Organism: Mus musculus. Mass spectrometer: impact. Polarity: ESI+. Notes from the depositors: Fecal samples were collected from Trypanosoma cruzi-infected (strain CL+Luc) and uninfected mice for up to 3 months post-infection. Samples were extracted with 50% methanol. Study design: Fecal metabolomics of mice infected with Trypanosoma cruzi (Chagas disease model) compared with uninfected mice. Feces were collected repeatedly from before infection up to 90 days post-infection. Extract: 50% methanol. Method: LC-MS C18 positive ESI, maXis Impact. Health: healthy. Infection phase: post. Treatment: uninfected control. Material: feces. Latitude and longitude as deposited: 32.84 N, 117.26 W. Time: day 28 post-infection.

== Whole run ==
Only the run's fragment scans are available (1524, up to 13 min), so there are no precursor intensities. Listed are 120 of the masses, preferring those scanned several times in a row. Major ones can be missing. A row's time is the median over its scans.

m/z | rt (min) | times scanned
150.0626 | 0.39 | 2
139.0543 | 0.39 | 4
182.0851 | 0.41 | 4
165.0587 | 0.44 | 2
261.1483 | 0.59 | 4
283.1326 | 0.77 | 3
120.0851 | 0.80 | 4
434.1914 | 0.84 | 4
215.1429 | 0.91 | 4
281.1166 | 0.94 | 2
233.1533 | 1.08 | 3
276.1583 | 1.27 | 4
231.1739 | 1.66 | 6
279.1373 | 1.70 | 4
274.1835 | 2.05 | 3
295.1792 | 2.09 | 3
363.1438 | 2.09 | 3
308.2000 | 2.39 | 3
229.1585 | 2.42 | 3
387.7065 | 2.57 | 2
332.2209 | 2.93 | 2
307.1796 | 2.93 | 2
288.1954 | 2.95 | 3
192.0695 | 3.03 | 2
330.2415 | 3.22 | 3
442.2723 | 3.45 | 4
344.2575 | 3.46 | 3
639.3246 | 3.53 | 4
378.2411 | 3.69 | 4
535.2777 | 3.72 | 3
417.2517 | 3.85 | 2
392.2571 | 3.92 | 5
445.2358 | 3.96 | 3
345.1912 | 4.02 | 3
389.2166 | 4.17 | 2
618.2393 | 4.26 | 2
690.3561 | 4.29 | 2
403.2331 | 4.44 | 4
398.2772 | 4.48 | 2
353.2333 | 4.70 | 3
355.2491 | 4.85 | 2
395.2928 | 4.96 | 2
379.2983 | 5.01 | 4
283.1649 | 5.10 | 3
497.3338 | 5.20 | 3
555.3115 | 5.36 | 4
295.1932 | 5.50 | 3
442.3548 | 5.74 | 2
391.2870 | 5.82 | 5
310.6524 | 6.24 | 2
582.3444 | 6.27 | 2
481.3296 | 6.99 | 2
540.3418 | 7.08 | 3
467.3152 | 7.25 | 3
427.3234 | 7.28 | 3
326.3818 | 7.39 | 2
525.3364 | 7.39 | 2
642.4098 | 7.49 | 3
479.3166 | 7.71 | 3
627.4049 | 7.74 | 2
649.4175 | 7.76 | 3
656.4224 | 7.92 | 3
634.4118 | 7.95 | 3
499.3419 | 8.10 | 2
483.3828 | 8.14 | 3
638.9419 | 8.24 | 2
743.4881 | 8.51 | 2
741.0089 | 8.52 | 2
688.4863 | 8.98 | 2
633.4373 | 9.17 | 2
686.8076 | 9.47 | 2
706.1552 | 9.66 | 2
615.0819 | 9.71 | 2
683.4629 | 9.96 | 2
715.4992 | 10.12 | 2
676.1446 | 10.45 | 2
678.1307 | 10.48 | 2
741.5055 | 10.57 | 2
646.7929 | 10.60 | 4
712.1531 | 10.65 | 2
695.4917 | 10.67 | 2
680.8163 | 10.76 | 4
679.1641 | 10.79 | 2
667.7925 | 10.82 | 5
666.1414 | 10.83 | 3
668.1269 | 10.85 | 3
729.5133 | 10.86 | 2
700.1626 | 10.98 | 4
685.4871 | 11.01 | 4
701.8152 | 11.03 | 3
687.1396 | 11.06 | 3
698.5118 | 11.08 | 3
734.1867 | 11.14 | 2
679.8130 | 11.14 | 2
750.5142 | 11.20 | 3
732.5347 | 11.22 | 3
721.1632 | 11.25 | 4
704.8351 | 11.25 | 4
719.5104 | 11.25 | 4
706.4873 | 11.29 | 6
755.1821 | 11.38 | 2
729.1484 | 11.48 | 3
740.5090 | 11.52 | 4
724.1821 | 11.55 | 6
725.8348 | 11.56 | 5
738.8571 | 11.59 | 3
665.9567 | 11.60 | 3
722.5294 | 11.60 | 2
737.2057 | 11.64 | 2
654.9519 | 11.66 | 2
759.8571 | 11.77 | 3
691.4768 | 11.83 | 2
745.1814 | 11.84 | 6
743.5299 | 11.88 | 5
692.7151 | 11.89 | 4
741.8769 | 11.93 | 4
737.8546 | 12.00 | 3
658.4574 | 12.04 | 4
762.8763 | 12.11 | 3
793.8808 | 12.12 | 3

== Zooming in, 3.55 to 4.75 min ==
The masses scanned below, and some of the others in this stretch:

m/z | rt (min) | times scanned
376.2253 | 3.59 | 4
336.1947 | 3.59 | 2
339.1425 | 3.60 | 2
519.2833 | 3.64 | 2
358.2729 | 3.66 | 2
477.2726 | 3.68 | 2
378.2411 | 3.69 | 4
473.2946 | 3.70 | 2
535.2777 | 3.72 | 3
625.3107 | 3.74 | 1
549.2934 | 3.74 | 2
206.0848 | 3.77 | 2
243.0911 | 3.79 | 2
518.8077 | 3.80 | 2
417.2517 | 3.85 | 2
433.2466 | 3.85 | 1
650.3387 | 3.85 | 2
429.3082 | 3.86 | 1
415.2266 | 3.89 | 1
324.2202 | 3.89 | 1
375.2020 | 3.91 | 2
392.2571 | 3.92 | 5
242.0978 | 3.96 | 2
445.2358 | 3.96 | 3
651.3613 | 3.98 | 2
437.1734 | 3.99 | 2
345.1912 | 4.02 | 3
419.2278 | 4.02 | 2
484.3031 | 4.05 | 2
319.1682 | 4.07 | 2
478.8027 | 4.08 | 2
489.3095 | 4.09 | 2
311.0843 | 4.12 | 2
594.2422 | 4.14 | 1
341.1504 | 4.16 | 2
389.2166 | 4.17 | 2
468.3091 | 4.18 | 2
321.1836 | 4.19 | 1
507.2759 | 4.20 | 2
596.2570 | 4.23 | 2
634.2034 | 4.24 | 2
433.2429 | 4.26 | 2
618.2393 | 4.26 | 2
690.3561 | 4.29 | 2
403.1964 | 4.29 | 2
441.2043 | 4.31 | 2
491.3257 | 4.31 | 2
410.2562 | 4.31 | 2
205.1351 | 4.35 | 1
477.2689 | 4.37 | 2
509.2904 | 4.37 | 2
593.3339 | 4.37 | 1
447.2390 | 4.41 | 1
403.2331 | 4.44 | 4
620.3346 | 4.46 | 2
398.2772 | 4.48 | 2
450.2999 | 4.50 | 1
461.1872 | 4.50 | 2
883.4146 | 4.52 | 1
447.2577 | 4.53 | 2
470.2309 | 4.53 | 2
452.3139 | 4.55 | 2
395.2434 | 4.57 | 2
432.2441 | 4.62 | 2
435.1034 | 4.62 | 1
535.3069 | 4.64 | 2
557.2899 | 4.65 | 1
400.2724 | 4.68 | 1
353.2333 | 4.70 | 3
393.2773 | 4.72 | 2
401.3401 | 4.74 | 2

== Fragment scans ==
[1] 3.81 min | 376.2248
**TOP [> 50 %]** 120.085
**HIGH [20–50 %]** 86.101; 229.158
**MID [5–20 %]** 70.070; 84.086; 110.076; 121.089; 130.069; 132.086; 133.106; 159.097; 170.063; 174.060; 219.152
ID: Best ion formula, uncertain: C20H30N3O4+. Some main peaks are unassigned, so the spectrum may be mixed.

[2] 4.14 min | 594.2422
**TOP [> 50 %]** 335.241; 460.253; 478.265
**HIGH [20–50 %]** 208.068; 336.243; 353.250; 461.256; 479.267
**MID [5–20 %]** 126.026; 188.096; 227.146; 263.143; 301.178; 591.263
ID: C26H44NO10S2+; most likely C26H43NO10S2 as [M+H]+. No structure assigned. Estimated probability 0.85. Class: Steroids and steroid derivatives.
Ranked candidates for C26H43NO10S2 [M+H]+:
- CC(CCC(=O)NCCS(=O)(=O)O)C1CCC2C3C(=O)CC4CC(OS(=O)(=O)O)CCC4(C)C3CC(O)C12C (in silico), p=4%
- CC(CCC(=O)NCCS(=O)(=O)O)C1CCC2C3C(OS(=O)(=O)O)CC4CC(=O)CCC4(C)C3CC(O)C12C (in silico), p=3%
- CC(CCC(=O)NCCS(=O)(=O)O)C1CCC2C3C(O)CC4CC(=O)CCC4(C)C3CC(OS(=O)(=O)O)C12C (in silico), p=3%
- not listed, p=90%
Fragment ions:
- m/z 263.143 C19H19O+

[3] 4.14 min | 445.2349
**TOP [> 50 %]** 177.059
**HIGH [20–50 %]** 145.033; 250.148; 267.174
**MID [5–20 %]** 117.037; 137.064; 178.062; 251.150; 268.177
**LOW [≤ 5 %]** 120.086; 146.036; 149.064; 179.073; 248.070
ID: Likely JBIR-94, COc1cc(CCC(=O)NCCCCNC(=O)CCc2ccc(O)c(OC)c2)ccc1O (C24H32N2O6, [M+H]+). Estimated probability 0.74.
Ranked candidates for C24H32N2O6 [M+H]+:
- JBIR-94, COc1cc(CCC(=O)NCCCCNC(=O)CCc2ccc(O)c(OC)c2)ccc1O, p=74%
- not listed, p=26%
Fragment ions:
- m/z 179.073 C10H11O3+

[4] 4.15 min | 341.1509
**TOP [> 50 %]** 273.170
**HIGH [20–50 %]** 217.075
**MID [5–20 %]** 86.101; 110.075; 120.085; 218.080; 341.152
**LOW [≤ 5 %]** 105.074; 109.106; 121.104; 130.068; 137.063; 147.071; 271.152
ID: Best ion formula, uncertain: C17H22N2NaO4+. This ion alone may not settle the call. Some main peaks are unassigned, so the spectrum may be mixed.

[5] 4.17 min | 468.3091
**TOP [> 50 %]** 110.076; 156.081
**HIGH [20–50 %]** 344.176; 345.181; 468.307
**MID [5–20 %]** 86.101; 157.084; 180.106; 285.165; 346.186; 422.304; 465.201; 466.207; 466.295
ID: Best ion formula, uncertain: C24H42N3O6+. A better scan would help confirm this.

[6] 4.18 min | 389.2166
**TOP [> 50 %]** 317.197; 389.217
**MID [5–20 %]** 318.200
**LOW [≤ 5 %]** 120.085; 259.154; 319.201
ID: Best ion formula, uncertain: C17H34NaO8+. Estimated probability 0.80.
Ranked candidates for C17H34O8 [M+Na]+:
- CCCCOCCOCCOCCOCCOCCOCCC(=O)O, p=37%
- not listed, p=63%

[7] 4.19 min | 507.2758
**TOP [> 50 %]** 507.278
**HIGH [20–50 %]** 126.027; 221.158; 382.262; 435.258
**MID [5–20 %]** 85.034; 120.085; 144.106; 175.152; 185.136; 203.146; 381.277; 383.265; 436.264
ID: Best ion formula, uncertain: C23H43N2O8S+. Estimated probability 0.51.
Fragment ions:
- m/z 120.085 C5H14NS+
- m/z 185.136 C11H21S+
- m/z 203.146 C14H19O+
- m/z 221.158 C11H25O2S+
- m/z 435.258 C20H39N2O6S+ (C3H4O2 lost)
- m/z 507.278 C23H43N2O8S+ precursor

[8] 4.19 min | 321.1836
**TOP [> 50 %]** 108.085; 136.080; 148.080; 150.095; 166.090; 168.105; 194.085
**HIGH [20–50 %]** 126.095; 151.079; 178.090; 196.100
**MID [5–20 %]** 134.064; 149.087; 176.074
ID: Best ion formula, uncertain: C17H25N2O4+. The call may need more than this one scan. Some main peaks are unassigned, so the spectrum may be mixed.

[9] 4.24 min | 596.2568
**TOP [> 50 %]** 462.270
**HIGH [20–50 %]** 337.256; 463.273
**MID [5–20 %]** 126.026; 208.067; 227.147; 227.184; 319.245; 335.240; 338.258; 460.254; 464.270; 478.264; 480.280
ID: Tentatively 3-Sulfocholyltaurine, CC(CCC(=O)NCCS(=O)(=O)O)C1CCC2C3C(O)CC4CC(OS(=O)(=O)O)CCC4(C)C3CC(O)C12C or a related isomer (C26H45NO10S2, [M+H]+). Estimated probability 0.52.
Ranked candidates for C26H45NO10S2 [M+H]+:
- 3-Sulfocholyltaurine, CC(CCC(=O)NCCS(=O)(=O)O)C1CCC2C3C(O)CC4CC(OS(=O)(=O)O)CCC4(C)C3CC(O)C12C, p=40%
- CC(CCC(=O)NCCS(=O)(=O)O)C1CCC2C3C(OS(=O)(=O)O)CC4CC(O)CCC4(C)C3CC(O)C12C, p=13%
- CC(CCC(=O)NCCS(=O)(=O)O)C1CCC2C3C(OS(=O)(=O)O)C(O)C4CC(O)CCC4(C)C3CCC12C, p=6%
- not listed, p=41%
Fragment ions:
- m/z 227.184 C14H27S+

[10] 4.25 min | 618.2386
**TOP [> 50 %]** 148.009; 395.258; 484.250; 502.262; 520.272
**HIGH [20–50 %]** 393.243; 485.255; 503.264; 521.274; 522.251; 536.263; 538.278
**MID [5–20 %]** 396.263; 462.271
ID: Appears at about the same time as scan 9, and the two masses fit one molecule, C26H45NO10S2, as [M+H]+ there and [M+Na]+ here. Tentatively 3-Sulfocholyltaurine, CC(CCC(=O)NCCS(=O)(=O)O)C1CCC2C3C(O)CC4CC(OS(=O)(=O)O)CCC4(C)C3CC(O)C12C or a related isomer (C26H45NO10S2, [M+Na]+). Estimated probability 0.51.
Ranked candidates for C26H45NO10S2 [M+Na]+:
- 3-Sulfocholyltaurine, CC(CCC(=O)NCCS(=O)(=O)O)C1CCC2C3C(O)CC4CC(OS(=O)(=O)O)CCC4(C)C3CC(O)C12C, p=13%
- CC(CCC(=O)NCCS(=O)(=O)O)C1CCC2C3C(OS(=O)(=O)O)CC4CC(O)CCC4(C)C3CC(O)C12C, p=9%
- CC(CCC(=O)NCCS(=O)(=O)O)C1CCC2C3C(OS(=O)(=O)O)C(O)C4CC(O)CCC4(C)C3CCC12C, p=7%
- not listed, p=71%
Fragment ions:
- m/z 148.009 C4H6NO3S+
- m/z 520.272 C26H43NNaO6S+ (H2O4S lost)

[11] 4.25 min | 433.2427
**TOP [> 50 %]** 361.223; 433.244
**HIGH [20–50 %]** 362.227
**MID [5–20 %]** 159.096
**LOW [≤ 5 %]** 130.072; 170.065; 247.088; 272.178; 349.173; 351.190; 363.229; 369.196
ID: C19H38NaO9+; most likely C19H38O9 as [M+Na]+. No structure assigned. Estimated probability 0.70.
Ranked candidates for C19H38O9 [M+Na]+:
- CCCCOCCOCCOCCOCCOCCOCCOCCC(=O)O, p=23%
- not listed, p=77%

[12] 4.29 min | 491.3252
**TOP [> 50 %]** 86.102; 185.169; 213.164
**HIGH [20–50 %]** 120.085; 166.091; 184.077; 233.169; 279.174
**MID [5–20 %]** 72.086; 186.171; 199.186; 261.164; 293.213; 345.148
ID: C26H43N4O5+; most likely C26H42N4O5 as [M+H]+. No structure assigned. Some main peaks are unassigned, so the spectrum may be mixed.

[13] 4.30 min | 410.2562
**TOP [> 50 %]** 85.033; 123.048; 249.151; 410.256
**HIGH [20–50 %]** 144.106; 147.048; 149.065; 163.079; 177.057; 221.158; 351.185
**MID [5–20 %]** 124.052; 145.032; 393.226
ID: Best ion formula, uncertain: C22H36NO6+.

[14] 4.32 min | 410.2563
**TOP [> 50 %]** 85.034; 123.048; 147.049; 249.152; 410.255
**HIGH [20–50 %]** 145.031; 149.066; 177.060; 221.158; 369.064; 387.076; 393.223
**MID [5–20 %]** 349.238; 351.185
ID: Best ion formula, uncertain: C22H36NO6+. Some main peaks are unassigned, so the spectrum may be mixed.

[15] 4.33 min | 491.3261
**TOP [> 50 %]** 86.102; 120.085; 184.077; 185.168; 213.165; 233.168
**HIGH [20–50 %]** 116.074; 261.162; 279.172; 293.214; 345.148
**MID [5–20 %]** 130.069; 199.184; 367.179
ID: C26H43N4O5+; most likely C26H42N4O5 as [M+H]+. No structure assigned.

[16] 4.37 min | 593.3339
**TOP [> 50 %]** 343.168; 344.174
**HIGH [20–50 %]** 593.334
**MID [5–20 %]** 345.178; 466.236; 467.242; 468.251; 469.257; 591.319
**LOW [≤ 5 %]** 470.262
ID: C33H45N4O6+; most likely C33H44N4O6 as [M+H]+. No structure assigned. Estimated probability 0.88.
Ranked candidates for C33H44N4O6 [M+H]+:
- CCC1=C(C)C(=O)NC1CC1=NC(=Cc2[nH]c(CC3NC(=O)C(CC)C3C)c(C)c2CCC(=O)O)C(CCC(=O)O)=C1C (in silico), p=12%
- CCC=C(C)C(Cc1[nH]c(C=C2N=C(CC3NC(=O)C(C)=C3CC)C(C)=C2CCC(=O)O)c(CCC(=O)O)c1C)NC=O, p=4%
- not listed, p=84%
Fragment ions:
- m/z 466.236 C26H32N3O5+
- m/z 467.242 C28H35O6+
- m/z 468.251 C26H34N3O5+
- m/z 469.257 C28H37O6+
- m/z 593.334 C33H45N4O6+ precursor

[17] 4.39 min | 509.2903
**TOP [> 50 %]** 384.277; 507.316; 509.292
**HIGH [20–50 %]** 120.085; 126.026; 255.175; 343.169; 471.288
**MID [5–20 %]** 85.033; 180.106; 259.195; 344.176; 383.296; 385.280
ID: C23H45N2O8S+; most likely C23H44N2O8S as [M+H]+. No structure assigned. A better scan would help confirm this. Estimated probability 0.88.
Ranked candidates for C23H44N2O8S [M+H]+:
- C[N+](C)(C)CC(CC(=O)[O-])OC(=O)CCCCCCCCCCCCC(=O)NCCS(=O)(=O)O (in silico), p=18%
- not listed, p=82%
Fragment ions:
- m/z 120.085 C5H14NS+
- m/z 180.106 C7H18NO2S+
- m/z 255.175 C18H23O+
- m/z 344.176 C13H30NO7S+
- m/z 383.296 C21H39N2O4+
- m/z 384.277 C21H38NO5+
- m/z 509.292 C23H45N2O8S+ precursor

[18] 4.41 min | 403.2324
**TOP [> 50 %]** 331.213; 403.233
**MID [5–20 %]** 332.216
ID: C18H36NaO8+; most likely C18H36O8 as [M+Na]+. No structure assigned. Estimated probability 0.85.

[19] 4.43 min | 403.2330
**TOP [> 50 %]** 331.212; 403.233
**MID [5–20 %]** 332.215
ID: C18H36NaO8+; most likely C18H36O8 as [M+Na]+. No structure assigned. Estimated probability 0.85.

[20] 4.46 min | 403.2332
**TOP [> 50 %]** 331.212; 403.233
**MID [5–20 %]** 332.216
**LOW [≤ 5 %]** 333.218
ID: C18H36NaO8+; most likely C18H36O8 as [M+Na]+. No structure assigned. Estimated probability 0.85.

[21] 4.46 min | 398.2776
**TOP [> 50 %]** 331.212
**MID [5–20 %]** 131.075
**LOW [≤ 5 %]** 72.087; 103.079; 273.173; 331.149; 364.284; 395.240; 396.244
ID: Elutes with scan 18, and the two masses fit one molecule, C18H36O8, as [M+Na]+ there and [M+NH4]+ here. So this ion is probably C18H40NO8+.
Fragment ions:
- m/z 331.212 C17H31O6+

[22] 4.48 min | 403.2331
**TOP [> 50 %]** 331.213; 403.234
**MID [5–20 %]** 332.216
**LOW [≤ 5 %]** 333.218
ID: C18H36NaO8+; most likely C18H36O8 as [M+Na]+. No structure assigned. Estimated probability 0.85.

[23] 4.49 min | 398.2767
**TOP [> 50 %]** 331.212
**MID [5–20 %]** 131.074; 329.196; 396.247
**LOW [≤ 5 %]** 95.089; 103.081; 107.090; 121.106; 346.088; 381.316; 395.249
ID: Comes out with scan 18, and together they fit one molecule, C18H36O8, as [M+Na]+ there and [M+NH4]+ here. The ion is then C18H40NO8+.
Fragment ions:
- m/z 331.212 C17H31O6+

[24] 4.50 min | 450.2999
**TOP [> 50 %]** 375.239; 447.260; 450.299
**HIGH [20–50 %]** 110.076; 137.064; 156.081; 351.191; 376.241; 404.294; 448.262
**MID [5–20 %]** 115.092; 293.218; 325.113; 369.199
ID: Best ion formula, uncertain: C24H40N3O5+. A better scan would help confirm this.

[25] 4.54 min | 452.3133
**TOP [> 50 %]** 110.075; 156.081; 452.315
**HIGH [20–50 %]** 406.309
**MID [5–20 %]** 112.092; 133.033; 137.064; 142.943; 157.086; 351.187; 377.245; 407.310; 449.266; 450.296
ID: Ion formula C24H42N3O5+; adduct and structure open. A better scan would help confirm this.

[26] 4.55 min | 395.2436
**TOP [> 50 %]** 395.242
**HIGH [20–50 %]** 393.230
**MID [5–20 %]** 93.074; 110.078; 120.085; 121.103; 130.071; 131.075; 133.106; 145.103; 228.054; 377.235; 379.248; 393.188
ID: Best ion formula, uncertain: C20H36NaO6+. A better scan would help confirm this.

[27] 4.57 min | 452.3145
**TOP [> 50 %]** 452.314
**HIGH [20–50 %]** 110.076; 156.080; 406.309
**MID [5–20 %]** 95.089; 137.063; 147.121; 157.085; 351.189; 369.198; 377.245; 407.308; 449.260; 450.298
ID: Best ion formula, uncertain: C24H42N3O5+.

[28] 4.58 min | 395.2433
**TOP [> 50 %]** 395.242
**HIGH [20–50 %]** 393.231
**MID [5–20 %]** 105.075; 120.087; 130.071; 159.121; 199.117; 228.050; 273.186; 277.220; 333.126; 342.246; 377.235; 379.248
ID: Best ion formula, uncertain: C20H36NaO6+. A better scan would help confirm this.

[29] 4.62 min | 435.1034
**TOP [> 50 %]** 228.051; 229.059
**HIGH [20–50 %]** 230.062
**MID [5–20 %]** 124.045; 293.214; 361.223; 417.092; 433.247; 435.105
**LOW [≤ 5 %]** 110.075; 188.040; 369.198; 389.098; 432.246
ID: Tentative formulas, best first: C23H19N2O5S+, score 0.29. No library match.

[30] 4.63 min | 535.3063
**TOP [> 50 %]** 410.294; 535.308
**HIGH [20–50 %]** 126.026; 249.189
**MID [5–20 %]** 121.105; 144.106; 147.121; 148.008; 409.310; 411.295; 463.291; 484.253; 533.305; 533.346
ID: Best ion formula, uncertain: C25H47N2O8S+. Estimated probability 0.64.
Ranked candidates for C25H46N2O8S [M+H]+:
- C[N+](C)(C)CC(CC(=O)[O-])OC(=O)CCCCCCCC=CCCCCCC(=O)NCCS(=O)(=O)O (in silico), p=22%
- not listed, p=78%
Fragment ions:
- m/z 147.121 C8H19S+
- m/z 148.008 C4H6NO3S+
- m/z 463.291 C22H43N2O6S+ (C3H4O2 lost)
- m/z 535.308 C25H47N2O8S+ precursor

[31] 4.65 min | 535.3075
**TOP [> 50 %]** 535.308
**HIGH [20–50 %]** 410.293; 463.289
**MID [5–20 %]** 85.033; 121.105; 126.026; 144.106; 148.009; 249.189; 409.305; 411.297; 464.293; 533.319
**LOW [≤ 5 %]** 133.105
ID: Best ion formula, uncertain: C25H47N2O8S+. Estimated probability 0.64.
Ranked candidates for C25H46N2O8S [M+H]+:
- C[N+](C)(C)CC(CC(=O)[O-])OC(=O)CCCCCCCC=CCCCCCC(=O)NCCS(=O)(=O)O (in silico), p=22%
- not listed, p=78%
Fragment ions:
- m/z 133.105 C7H17S+
- m/z 148.009 C4H6NO3S+
- m/z 249.189 C13H29O2S+
- m/z 463.289 C22H43N2O6S+ (C3H4O2 lost)
- m/z 535.308 C25H47N2O8S+ precursor

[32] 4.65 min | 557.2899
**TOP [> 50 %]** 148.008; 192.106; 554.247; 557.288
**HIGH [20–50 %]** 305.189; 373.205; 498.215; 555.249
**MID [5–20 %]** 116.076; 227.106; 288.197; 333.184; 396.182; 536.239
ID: Best ion formula, uncertain: C25H46N2NaO8S+. This ion alone may not settle the call. Estimated probability 0.72.
Fragment ions:
- m/z 148.008 C4H6NO3S+
- m/z 192.106 C8H18NO2S+
- m/z 396.182 C18H31NNaO5S+
- m/z 498.215 C22H37NNaO8S+ (C3H9N lost)
- m/z 557.288 C25H46N2NaO8S+ precursor

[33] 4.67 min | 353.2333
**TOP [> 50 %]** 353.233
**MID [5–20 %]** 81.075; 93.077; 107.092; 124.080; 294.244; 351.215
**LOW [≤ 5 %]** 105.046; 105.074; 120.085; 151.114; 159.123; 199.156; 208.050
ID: Best ion formula, uncertain: C20H33O5+. A better scan would help confirm this.

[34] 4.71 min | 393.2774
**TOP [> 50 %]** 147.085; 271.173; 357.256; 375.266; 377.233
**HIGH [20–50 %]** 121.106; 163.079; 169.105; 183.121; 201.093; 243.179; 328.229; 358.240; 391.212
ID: Losses from the precursor: H2O to 375.266, H2O + NH3 to 358.240, 2 H2O to 357.256. No confident formula. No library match.

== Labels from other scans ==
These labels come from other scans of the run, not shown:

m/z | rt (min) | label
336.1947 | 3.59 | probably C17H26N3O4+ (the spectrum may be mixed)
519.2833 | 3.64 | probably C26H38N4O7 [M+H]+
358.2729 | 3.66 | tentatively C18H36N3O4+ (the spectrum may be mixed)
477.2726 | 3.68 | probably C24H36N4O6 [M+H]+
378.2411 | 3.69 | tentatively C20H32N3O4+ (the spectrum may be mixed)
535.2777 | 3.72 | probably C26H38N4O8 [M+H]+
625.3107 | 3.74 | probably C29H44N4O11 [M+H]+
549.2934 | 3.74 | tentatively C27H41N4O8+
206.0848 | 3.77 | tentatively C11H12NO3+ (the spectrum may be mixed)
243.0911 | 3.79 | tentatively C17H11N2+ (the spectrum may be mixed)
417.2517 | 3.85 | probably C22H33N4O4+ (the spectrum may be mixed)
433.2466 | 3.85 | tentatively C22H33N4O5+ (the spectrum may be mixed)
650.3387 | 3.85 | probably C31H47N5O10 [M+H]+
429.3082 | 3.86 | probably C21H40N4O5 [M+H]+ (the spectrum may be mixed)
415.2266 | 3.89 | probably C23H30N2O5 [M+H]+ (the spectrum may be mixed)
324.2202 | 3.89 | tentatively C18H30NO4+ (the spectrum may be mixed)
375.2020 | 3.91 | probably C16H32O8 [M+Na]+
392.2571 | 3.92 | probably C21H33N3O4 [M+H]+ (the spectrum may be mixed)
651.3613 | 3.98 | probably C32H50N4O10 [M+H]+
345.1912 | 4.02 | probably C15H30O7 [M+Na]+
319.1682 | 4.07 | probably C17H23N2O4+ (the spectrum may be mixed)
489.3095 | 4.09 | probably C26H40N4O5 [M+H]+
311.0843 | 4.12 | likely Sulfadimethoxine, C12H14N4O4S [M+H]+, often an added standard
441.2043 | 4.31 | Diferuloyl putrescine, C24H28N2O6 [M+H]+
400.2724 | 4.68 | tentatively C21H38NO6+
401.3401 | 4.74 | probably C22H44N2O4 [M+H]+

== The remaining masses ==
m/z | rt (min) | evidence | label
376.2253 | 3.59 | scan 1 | tentatively C20H30N3O4+ (the spectrum may be mixed)
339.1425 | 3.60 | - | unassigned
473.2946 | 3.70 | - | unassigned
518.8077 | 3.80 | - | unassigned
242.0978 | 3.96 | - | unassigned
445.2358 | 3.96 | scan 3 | likely JBIR-94, C24H32N2O6 [M+H]+
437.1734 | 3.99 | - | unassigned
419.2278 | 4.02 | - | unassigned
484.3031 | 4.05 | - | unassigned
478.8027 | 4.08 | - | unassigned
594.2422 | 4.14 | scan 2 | probably C26H43NO10S2 [M+H]+
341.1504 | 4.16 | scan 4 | tentatively C17H22N2NaO4+ (the spectrum may be mixed)
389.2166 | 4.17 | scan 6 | tentatively C17H34NaO8+
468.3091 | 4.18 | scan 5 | tentatively C24H42N3O6+
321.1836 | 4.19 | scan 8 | tentatively C17H25N2O4+ (the spectrum may be mixed)
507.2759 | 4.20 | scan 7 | tentatively C23H43N2O8S+
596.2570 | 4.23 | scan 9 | tentatively 3-Sulfocholyltaurine or an isomer, C26H45NO10S2 [M+H]+
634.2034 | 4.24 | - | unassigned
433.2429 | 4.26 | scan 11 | probably C19H38O9 [M+Na]+
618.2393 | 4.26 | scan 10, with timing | probably [M+Na]+ of the molecule that gives 596.2570 (tentatively 3-Sulfocholyltaurine or an isomer)
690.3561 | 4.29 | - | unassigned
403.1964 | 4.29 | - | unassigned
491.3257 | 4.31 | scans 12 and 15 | probably C26H42N4O5 [M+H]+ (the spectrum may be mixed)
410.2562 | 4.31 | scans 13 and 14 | tentatively C22H36NO6+
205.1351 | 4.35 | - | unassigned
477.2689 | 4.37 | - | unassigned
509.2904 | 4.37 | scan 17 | probably C23H44N2O8S [M+H]+
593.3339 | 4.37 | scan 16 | probably C33H44N4O6 [M+H]+
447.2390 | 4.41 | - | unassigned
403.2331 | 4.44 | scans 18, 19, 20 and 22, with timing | probably [M+Na]+ of the molecule that gives 398.2772 (C18H36O8)
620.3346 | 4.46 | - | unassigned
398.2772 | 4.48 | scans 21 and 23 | probably C18H36O8 [M+NH4]+
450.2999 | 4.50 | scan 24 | tentatively C24H40N3O5+
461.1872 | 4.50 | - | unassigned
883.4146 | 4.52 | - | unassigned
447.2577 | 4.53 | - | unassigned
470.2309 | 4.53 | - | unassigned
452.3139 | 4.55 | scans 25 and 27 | probably C24H42N3O5+
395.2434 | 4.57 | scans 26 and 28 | tentatively C20H36NaO6+
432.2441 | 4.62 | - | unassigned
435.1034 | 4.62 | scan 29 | unassigned
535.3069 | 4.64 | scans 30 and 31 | tentatively C25H47N2O8S+
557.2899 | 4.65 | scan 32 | tentatively C25H46N2NaO8S+
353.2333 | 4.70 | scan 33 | tentatively C20H33O5+
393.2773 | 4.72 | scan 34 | unassigned

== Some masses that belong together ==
- At 4.23 min, 2 masses probably come from one molecule, tentatively 3-Sulfocholyltaurine or an isomer (C26H45NO10S2): 596.2570 [M+H]+ and 618.2393 [M+Na]+.
- At 4.48 min, 2 masses probably come from one molecule, C18H36O8: 398.2772 [M+NH4]+ and 403.2331 [M+Na]+.